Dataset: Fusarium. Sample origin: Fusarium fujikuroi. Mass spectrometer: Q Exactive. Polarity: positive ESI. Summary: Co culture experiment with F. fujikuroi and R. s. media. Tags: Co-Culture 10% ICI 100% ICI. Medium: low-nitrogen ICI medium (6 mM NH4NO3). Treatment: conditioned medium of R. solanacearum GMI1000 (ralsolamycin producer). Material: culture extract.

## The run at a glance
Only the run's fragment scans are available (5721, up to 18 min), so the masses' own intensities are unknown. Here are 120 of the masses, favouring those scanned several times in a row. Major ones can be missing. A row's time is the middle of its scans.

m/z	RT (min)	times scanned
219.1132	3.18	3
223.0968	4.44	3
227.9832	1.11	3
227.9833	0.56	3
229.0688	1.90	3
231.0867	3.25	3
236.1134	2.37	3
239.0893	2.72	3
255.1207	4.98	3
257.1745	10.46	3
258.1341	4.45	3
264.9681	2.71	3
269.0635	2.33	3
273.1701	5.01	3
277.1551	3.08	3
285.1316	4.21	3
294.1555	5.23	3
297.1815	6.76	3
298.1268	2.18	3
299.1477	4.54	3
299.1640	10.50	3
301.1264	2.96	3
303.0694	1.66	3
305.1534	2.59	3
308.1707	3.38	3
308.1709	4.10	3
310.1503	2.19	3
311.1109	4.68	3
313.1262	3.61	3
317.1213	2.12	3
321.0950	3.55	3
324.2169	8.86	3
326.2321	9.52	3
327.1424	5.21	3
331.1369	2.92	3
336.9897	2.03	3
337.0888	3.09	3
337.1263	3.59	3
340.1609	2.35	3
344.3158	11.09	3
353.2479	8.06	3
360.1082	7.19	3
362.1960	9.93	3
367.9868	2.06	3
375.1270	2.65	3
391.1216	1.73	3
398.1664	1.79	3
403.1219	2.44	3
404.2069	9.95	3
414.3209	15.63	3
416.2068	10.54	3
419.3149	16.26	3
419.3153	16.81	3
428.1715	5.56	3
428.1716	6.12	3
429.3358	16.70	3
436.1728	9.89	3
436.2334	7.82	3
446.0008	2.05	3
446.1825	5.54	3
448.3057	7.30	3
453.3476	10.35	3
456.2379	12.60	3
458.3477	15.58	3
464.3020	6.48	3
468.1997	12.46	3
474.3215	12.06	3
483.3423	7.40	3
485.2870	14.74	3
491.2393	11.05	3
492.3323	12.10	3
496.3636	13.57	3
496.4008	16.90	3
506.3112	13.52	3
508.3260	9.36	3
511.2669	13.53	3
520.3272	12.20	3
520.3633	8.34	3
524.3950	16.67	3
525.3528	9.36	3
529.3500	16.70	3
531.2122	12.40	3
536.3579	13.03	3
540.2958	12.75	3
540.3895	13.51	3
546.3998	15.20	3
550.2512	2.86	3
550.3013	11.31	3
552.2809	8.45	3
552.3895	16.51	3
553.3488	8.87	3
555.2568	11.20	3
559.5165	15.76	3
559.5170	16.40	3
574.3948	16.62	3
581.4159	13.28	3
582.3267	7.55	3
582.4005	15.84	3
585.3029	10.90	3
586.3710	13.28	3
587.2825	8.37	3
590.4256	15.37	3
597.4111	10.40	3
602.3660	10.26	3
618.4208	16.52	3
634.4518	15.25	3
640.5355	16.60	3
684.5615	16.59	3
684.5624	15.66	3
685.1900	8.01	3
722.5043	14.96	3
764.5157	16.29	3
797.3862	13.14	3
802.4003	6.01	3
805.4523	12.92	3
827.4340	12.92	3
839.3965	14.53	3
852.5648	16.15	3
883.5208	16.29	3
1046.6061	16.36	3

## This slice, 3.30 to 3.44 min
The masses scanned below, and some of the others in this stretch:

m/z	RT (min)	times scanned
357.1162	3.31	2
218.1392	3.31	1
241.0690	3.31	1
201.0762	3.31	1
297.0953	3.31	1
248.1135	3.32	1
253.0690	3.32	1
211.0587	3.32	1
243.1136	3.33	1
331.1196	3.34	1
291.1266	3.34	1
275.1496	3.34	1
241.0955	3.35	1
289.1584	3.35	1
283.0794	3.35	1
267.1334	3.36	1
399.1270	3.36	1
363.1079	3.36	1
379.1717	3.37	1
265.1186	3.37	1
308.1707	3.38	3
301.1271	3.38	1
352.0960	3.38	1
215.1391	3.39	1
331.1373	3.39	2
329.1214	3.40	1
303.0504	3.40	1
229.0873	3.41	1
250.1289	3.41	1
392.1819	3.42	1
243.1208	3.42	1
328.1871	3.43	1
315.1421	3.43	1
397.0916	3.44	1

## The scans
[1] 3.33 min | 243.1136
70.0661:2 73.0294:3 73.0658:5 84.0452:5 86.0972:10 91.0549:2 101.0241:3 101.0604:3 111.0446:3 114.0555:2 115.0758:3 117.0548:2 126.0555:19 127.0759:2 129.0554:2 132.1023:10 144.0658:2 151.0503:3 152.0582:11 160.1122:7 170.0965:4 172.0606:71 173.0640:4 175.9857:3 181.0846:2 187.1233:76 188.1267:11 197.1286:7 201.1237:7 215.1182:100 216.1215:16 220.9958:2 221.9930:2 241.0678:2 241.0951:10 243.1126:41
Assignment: Fragments with one fitting formula: 160.1122 C11H14N+, 86.0972 C5H12N+, 73.0658 C4H9O+.

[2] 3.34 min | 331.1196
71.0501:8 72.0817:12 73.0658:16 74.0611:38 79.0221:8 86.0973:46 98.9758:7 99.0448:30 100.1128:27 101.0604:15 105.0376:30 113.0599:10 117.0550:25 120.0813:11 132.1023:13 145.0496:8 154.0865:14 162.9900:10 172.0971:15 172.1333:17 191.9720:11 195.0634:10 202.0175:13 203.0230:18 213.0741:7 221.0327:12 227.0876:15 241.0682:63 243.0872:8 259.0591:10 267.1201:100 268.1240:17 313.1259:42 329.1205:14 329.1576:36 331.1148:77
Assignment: Fragments with one fitting formula: 120.0813 C8H10N+, 117.0550 C5H9O3+, 113.0599 C6H9O2+, 101.0604 C5H9O2+, 100.1128 C6H14N+, 99.0448 C5H7O2+, 86.0973 C5H12N+, 73.0658 C4H9O+, 72.0817 C4H10N+, 71.0501 C4H7O+.

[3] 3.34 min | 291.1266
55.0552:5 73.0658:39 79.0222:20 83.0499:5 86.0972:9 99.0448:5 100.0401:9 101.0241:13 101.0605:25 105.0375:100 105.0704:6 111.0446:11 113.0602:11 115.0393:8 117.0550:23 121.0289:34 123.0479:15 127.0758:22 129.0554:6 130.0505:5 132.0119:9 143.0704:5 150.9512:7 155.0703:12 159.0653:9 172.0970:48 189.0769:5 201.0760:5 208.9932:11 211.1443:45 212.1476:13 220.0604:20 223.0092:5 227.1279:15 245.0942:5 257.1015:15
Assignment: Fragments with one fitting formula: 129.0554 C6H9O3+, 127.0758 C7H11O2+, 117.0550 C5H9O3+, 115.0393 C5H7O3+, 113.0602 C6H9O2+, 111.0446 C6H7O2+, 105.0704 C8H9+, 101.0605 C5H9O2+, 101.0241 C4H5O3+, 86.0972 C5H12N+, 73.0658 C4H9O+.

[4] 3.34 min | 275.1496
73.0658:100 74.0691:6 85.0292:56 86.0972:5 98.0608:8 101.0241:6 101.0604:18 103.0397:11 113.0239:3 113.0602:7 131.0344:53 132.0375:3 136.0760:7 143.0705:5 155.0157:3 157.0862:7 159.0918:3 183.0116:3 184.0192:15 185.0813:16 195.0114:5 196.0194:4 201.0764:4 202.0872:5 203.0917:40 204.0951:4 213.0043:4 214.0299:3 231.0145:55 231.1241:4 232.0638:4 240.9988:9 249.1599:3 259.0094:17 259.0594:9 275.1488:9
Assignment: Tentative composition C13H23O6+. Confidence 0.53.
Peaks:
- 275.1488 = C13H23O6+ precursor
- 203.0917 = C9H15O5+ (loss of C4H8O)
- 185.0813 = C9H13O4+ (loss of C4H10O2)
- 157.0862 = C8H13O3+ (loss of C5H10O3)
- 143.0705 = C7H11O3+ (loss of C6H12O3)
- 131.0344 = C5H7O4+ (loss of C8H16O2)
- 113.0602 = C6H9O2+ (loss of C7H14O4)
- 103.0397 = C4H7O3+ (loss of C9H16O3)
- 101.0604 = C5H9O2+ (loss of C8H14O4)
- 101.0241 = C4H5O3+ (loss of C9H18O3)
- 85.0292 = C4H5O2+ (loss of C9H18O4)
- 73.0658 = C4H9O+

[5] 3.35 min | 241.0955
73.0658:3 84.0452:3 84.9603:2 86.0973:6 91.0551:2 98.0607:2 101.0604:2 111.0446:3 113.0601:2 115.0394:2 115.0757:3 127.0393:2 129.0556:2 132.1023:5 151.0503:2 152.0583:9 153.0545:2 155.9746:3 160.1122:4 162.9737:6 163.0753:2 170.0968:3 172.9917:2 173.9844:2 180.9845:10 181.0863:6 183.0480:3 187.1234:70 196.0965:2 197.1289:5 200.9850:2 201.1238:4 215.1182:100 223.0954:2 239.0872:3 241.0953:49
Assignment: Ion formula C12H14N2NaO2+; adduct and structure open. This ion alone may not settle the call. Some main peaks are unassigned, so the spectrum may be mixed.

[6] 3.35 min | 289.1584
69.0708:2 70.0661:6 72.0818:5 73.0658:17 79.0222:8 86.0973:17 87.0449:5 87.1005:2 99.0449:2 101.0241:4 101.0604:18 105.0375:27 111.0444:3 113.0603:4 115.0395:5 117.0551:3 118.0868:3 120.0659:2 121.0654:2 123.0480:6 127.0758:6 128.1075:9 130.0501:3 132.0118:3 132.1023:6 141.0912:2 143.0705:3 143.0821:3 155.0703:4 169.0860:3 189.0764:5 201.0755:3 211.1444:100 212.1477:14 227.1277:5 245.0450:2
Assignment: Candidate ion formulas, none certain: C13H25N2O3S+ 0.35. Fragments with one fitting formula: 132.1023 C6H14NO2+, 128.1075 C7H14NO+, 127.0758 C7H11O2+, 101.0604 C5H9O2+, 86.0973 C5H12N+, 73.0658 C4H9O+, 70.0661 C4H8N+.

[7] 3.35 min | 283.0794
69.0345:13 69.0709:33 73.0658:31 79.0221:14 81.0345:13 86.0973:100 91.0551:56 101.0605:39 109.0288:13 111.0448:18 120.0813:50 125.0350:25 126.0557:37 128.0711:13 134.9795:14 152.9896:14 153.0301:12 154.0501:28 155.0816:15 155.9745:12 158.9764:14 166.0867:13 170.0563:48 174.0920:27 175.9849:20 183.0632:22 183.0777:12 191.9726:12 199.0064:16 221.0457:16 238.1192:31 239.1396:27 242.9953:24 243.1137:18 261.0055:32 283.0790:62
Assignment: Fragments with one fitting formula: 170.0563 C6H8N3O3+, 153.0301 C6H5N2O3+, 128.0711 C6H10NO2+, 126.0557 C6H8NO2+, 125.0350 C5H5N2O2+, 120.0813 C8H10N+, 111.0448 C6H7O2+, 109.0288 C6H5O2+, 101.0605 C5H9O2+, 91.0551 C7H7+, 81.0345 C5H5O+, 73.0658 C4H9O+.

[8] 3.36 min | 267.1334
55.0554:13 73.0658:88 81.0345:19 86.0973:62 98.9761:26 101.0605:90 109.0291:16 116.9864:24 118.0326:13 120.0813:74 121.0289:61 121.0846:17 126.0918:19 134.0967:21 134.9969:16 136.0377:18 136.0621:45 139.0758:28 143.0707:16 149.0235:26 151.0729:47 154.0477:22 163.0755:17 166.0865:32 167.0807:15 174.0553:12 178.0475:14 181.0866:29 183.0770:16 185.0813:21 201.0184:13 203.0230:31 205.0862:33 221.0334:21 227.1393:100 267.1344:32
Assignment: Tentative composition C13H19N2O4+. The call may need more than this one scan. Confidence 0.65.
Peaks:
- 267.1344 = C13H19N2O4+ precursor
- 205.0862 = C12H13O3+ (loss of CH6N2O)
- 185.0813 = C9H13O4+ (loss of C4H6N2)
- 183.0770 = C8H11N2O3+ (loss of C5H8O)
- 181.0866 = C10H13O3+ (loss of C3H6N2O)
- 174.0553 = C10H8NO2+
- 166.0865 = C9H12NO2+ (loss of C4H7NO2)
- 163.0755 = C10H11O2+ (loss of C3H8N2O2)
- 149.0235 = C8H5O3+ (loss of C5H14N2O)
- 143.0707 = C7H11O3+ (loss of C6H8N2O)
- 139.0758 = C8H11O2+ (loss of C5H8N2O2)
- 134.0967 = C9H12N+ (loss of C4H7NO4)
- 126.0918 = C7H12NO+ (loss of C6H7NO3)
- 121.0289 = C7H5O2+ (loss of C6H14N2O2)
- 120.0813 = C8H10N+ (loss of C5H9NO4)
- 109.0291 = C6H5O2+ (loss of C7H14N2O2)
- 101.0605 = C5H9O2+ (loss of C8H10N2O2)
- 86.0973 = C5H12N+ (loss of C8H7NO4)
- 81.0345 = C5H5O+ (loss of C8H14N2O3)
- 73.0658 = C4H9O+ (loss of C9H10N2O3)
Chance of each structure for C13H18N2O4 [M+H]+:
- 2-(4-aminobutanoylamino)-3-(4-hydroxyphenyl)propanoic acid, NCCCC(=O)NC(Cc1ccc(O)cc1)C(=O)O: 0.13
- CC(CC(N)=O)NC(Cc1ccc(O)cc1)C(=O)O: 0.04
- other: 0.83

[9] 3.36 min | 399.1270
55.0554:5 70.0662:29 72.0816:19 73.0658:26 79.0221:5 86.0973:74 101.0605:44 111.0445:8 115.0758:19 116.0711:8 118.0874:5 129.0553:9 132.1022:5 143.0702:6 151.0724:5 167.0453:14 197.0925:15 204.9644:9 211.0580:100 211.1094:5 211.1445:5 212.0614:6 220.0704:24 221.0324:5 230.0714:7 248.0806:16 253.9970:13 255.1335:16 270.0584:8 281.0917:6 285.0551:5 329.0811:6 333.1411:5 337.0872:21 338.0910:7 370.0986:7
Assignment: Fragments with one fitting formula: 132.1022 C6H14NO2+, 129.0553 C6H9O3+, 116.0711 C5H10NO2+, 115.0758 C6H11O2+, 111.0445 C6H7O2+, 101.0605 C5H9O2+, 86.0973 C5H12N+, 73.0658 C4H9O+, 72.0816 C4H10N+.

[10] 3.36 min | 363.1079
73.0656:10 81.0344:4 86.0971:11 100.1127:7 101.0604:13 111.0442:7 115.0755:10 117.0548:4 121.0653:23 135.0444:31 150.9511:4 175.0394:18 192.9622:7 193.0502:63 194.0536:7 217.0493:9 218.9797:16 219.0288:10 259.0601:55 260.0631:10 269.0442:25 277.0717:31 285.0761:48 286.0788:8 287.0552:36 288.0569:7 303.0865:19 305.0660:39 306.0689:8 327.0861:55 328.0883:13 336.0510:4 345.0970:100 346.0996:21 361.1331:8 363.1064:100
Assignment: Level 4: C18H18O8 | [M+H]+.
Peaks:
- 363.1064 = C18H19O8+ precursor
- 345.0970 = C18H17O7+ (loss of H2O)
- 327.0861 = C18H15O6+ (loss of 2 H2O)
- 305.0660 = C15H13O7+ (loss of C3H6O)
- 303.0865 = C16H15O6+ (loss of C2H4O2)
- 287.0552 = C15H11O6+ (loss of C3H8O2)
- 285.0761 = C16H13O5+ (loss of C2H6O3)
- 277.0717 = C14H13O6+ (loss of C4H6O2)
- 269.0442 = C15H9O5+
- 259.0601 = C14H11O5+ (loss of C4H8O3)
- 219.0288 = C11H7O5+ (loss of C7H12O3)
- 217.0493 = C12H9O4+ (loss of C6H10O4)
- 193.0502 = C10H9O4+ (loss of C8H10O4)
- 175.0394 = C10H7O3+ (loss of C8H12O5)
- 135.0444 = C8H7O2+
- 121.0653 = C8H9O+
- 117.0548 = C5H9O3+
- 115.0755 = C6H11O2+
- 111.0442 = C6H7O2+
- 101.0604 = C5H9O2+
- 73.0656 = C4H9O+

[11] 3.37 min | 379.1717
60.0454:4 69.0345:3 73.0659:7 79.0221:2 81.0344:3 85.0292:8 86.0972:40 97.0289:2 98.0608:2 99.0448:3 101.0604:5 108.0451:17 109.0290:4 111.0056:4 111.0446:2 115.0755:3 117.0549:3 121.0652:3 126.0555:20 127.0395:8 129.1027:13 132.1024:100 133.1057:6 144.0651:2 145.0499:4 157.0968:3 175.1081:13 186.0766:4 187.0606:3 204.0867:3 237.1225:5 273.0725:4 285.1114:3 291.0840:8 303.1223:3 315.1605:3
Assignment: Candidate ion formulas, none certain: C15H27N2O9+ 0.14. Fragments with one fitting formula: 132.1024 C6H14NO2+, 129.1027 C6H13N2O+, 127.0395 C6H7O3+, 126.0555 C6H8NO2+, 108.0451 C6H6NO+, 101.0604 C5H9O2+, 86.0972 C5H12N+, 85.0292 C4H5O2+.

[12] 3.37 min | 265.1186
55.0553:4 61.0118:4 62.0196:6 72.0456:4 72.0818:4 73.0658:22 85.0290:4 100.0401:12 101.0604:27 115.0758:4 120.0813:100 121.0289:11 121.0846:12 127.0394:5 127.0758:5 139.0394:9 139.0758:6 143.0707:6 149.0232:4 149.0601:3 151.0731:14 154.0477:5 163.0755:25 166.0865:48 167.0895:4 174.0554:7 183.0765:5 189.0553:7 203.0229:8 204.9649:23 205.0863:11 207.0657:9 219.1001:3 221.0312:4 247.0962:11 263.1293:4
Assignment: Tentative composition C13H17N2O4+. The call may need more than this one scan. Confidence 0.73.
Peaks:
- 207.0657 = C11H11O4+ (loss of C2H6N2)
- 205.0863 = C12H13O3+ (loss of CH4N2O)
- 189.0553 = C11H9O3+ (loss of C2H8N2O)
- 183.0765 = C8H11N2O3+ (loss of C5H6O)
- 174.0554 = C10H8NO2+ (loss of C3H9NO2)
- 166.0865 = C9H12NO2+ (loss of C4H5NO2)
- 163.0755 = C10H11O2+ (loss of C3H6N2O2)
- 143.0707 = C7H11O3+ (loss of C6H6N2O)
- 139.0758 = C8H11O2+ (loss of C5H6N2O2)
- 139.0394 = C7H7O3+ (loss of C6H10N2O)
- 127.0758 = C7H11O2+ (loss of C6H6N2O2)
- 127.0394 = C6H7O3+ (loss of C7H10N2O)
- 121.0289 = C7H5O2+ (loss of C6H12N2O2)
- 120.0813 = C8H10N+ (loss of C5H7NO4)
- 115.0758 = C6H11O2+ (loss of C7H6N2O2)
- 101.0604 = C5H9O2+ (loss of C8H8N2O2)
- 100.0401 = C4H6NO2+ (loss of C9H11NO2)
- 73.0658 = C4H9O+ (loss of C9H8N2O3)
- 72.0456 = C3H6NO+ (loss of C10H11NO3)
- 55.0553 = C4H7+

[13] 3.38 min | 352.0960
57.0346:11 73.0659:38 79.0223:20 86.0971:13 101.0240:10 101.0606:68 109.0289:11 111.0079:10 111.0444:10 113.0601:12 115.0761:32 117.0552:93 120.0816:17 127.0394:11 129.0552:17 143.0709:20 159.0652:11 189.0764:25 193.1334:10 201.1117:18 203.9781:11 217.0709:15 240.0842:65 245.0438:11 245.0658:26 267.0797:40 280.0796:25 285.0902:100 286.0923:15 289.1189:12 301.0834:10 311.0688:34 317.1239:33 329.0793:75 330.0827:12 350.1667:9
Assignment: Fragments with one fitting formula: 143.0709 C7H11O3+, 129.0552 C6H9O3+, 127.0394 C6H7O3+, 120.0816 C8H10N+, 117.0552 C5H9O3+, 115.0761 C6H11O2+, 113.0601 C6H9O2+, 111.0444 C6H7O2+, 111.0079 C5H3O3+, 109.0289 C6H5O2+, 101.0606 C5H9O2+, 101.0240 C4H5O3+, 86.0971 C5H12N+.

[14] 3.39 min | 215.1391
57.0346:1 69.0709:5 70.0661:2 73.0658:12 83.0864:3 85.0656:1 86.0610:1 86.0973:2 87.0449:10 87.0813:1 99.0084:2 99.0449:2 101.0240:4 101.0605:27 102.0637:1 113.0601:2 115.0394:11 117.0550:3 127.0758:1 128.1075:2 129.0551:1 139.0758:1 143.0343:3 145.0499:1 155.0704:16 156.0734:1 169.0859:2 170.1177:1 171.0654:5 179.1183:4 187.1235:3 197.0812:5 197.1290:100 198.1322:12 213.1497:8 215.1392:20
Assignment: Tentatively Dethiobiotin, CC1NC(=O)NC1CCCCCC(=O)O or a related isomer (C10H18N2O3, [M+H]+). Confidence 0.62.
Peaks:
- 215.1392 = C10H19N2O3+ precursor
- 197.1290 = C10H17N2O2+ (loss of H2O)
- 155.0704 = C8H11O3+ (loss of C2H8N2)
- 115.0394 = C5H7O3+ (loss of C5H12N2)
- 101.0605 = C5H9O2+ (loss of C5H10N2O)
- 101.0240 = C4H5O3+ (loss of C6H14N2)
- 87.0449 = C4H7O2+ (loss of C6H12N2O)
- 73.0658 = C4H9O+ (loss of C6H10N2O2)
- 69.0709 = C5H9+ (loss of C5H10N2O3)
Chance of each structure for C10H18N2O3 [M+H]+:
- Dethiobiotin, CC1NC(=O)NC1CCCCCC(=O)O: 0.25
- CC(C)CC1NC(CCC(=O)O)NC1=O: 0.04
- other: 0.71

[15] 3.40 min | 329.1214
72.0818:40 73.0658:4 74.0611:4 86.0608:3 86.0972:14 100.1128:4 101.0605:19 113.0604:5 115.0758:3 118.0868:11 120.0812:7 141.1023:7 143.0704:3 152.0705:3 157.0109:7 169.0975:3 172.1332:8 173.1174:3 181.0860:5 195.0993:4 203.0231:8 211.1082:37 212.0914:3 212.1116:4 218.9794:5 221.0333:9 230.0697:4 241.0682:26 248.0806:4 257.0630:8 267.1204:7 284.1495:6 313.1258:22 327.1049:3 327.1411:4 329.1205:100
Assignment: Fragments with one fitting formula: 120.0812 C8H10N+, 118.0868 C5H12NO2+, 115.0758 C6H11O2+, 113.0604 C6H9O2+, 101.0605 C5H9O2+, 100.1128 C6H14N+, 86.0972 C5H12N+, 86.0608 C4H8NO+.

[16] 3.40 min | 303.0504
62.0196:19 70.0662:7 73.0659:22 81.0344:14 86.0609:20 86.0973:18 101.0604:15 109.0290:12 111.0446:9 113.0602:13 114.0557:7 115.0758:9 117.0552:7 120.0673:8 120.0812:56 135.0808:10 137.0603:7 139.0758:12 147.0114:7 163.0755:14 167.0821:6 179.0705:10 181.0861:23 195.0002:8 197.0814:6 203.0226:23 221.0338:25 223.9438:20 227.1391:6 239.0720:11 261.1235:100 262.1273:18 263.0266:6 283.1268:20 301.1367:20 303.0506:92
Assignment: Fragments with one fitting formula: 167.0821 C8H11N2O2+, 117.0552 C5H9O3+, 114.0557 C5H8NO2+, 109.0290 C6H5O2+, 101.0604 C5H9O2+, 86.0973 C5H12N+, 86.0609 C4H8NO+, 81.0344 C5H5O+.

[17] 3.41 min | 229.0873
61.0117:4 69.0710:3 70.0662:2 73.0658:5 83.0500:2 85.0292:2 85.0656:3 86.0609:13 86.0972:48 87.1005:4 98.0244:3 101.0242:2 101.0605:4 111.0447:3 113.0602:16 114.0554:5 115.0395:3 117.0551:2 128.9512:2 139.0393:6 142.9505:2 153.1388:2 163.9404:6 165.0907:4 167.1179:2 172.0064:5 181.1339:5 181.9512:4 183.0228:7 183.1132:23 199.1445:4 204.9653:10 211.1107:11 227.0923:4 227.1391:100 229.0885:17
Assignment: Fragments with one fitting formula: 86.0972 C5H12N+, 86.0609 C4H8NO+.

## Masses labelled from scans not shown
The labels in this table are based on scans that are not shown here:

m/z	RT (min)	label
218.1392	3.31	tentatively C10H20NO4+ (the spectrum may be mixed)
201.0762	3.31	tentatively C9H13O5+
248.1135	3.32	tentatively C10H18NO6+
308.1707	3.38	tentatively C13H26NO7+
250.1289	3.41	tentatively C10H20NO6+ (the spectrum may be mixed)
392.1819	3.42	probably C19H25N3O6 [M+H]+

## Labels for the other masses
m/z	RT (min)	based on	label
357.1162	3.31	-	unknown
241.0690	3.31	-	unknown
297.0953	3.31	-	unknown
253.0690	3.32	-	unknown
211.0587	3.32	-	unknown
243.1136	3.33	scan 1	unknown
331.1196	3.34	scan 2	unknown
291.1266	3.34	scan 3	unknown
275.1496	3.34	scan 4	tentatively C13H23O6+
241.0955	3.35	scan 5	probably C12H14N2NaO2+ (the spectrum may be mixed)
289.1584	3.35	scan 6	unknown
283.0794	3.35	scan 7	unknown
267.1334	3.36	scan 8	tentatively C13H19N2O4+
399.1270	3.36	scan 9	unknown
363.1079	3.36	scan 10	probably C18H18O8 [M+H]+
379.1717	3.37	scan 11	unknown
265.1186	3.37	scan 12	tentatively C13H17N2O4+
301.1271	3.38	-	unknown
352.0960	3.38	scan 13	unknown
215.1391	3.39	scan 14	tentatively Dethiobiotin or an isomer, C10H18N2O3 [M+H]+
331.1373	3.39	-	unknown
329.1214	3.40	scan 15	unknown
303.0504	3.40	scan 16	unknown
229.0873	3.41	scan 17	unknown
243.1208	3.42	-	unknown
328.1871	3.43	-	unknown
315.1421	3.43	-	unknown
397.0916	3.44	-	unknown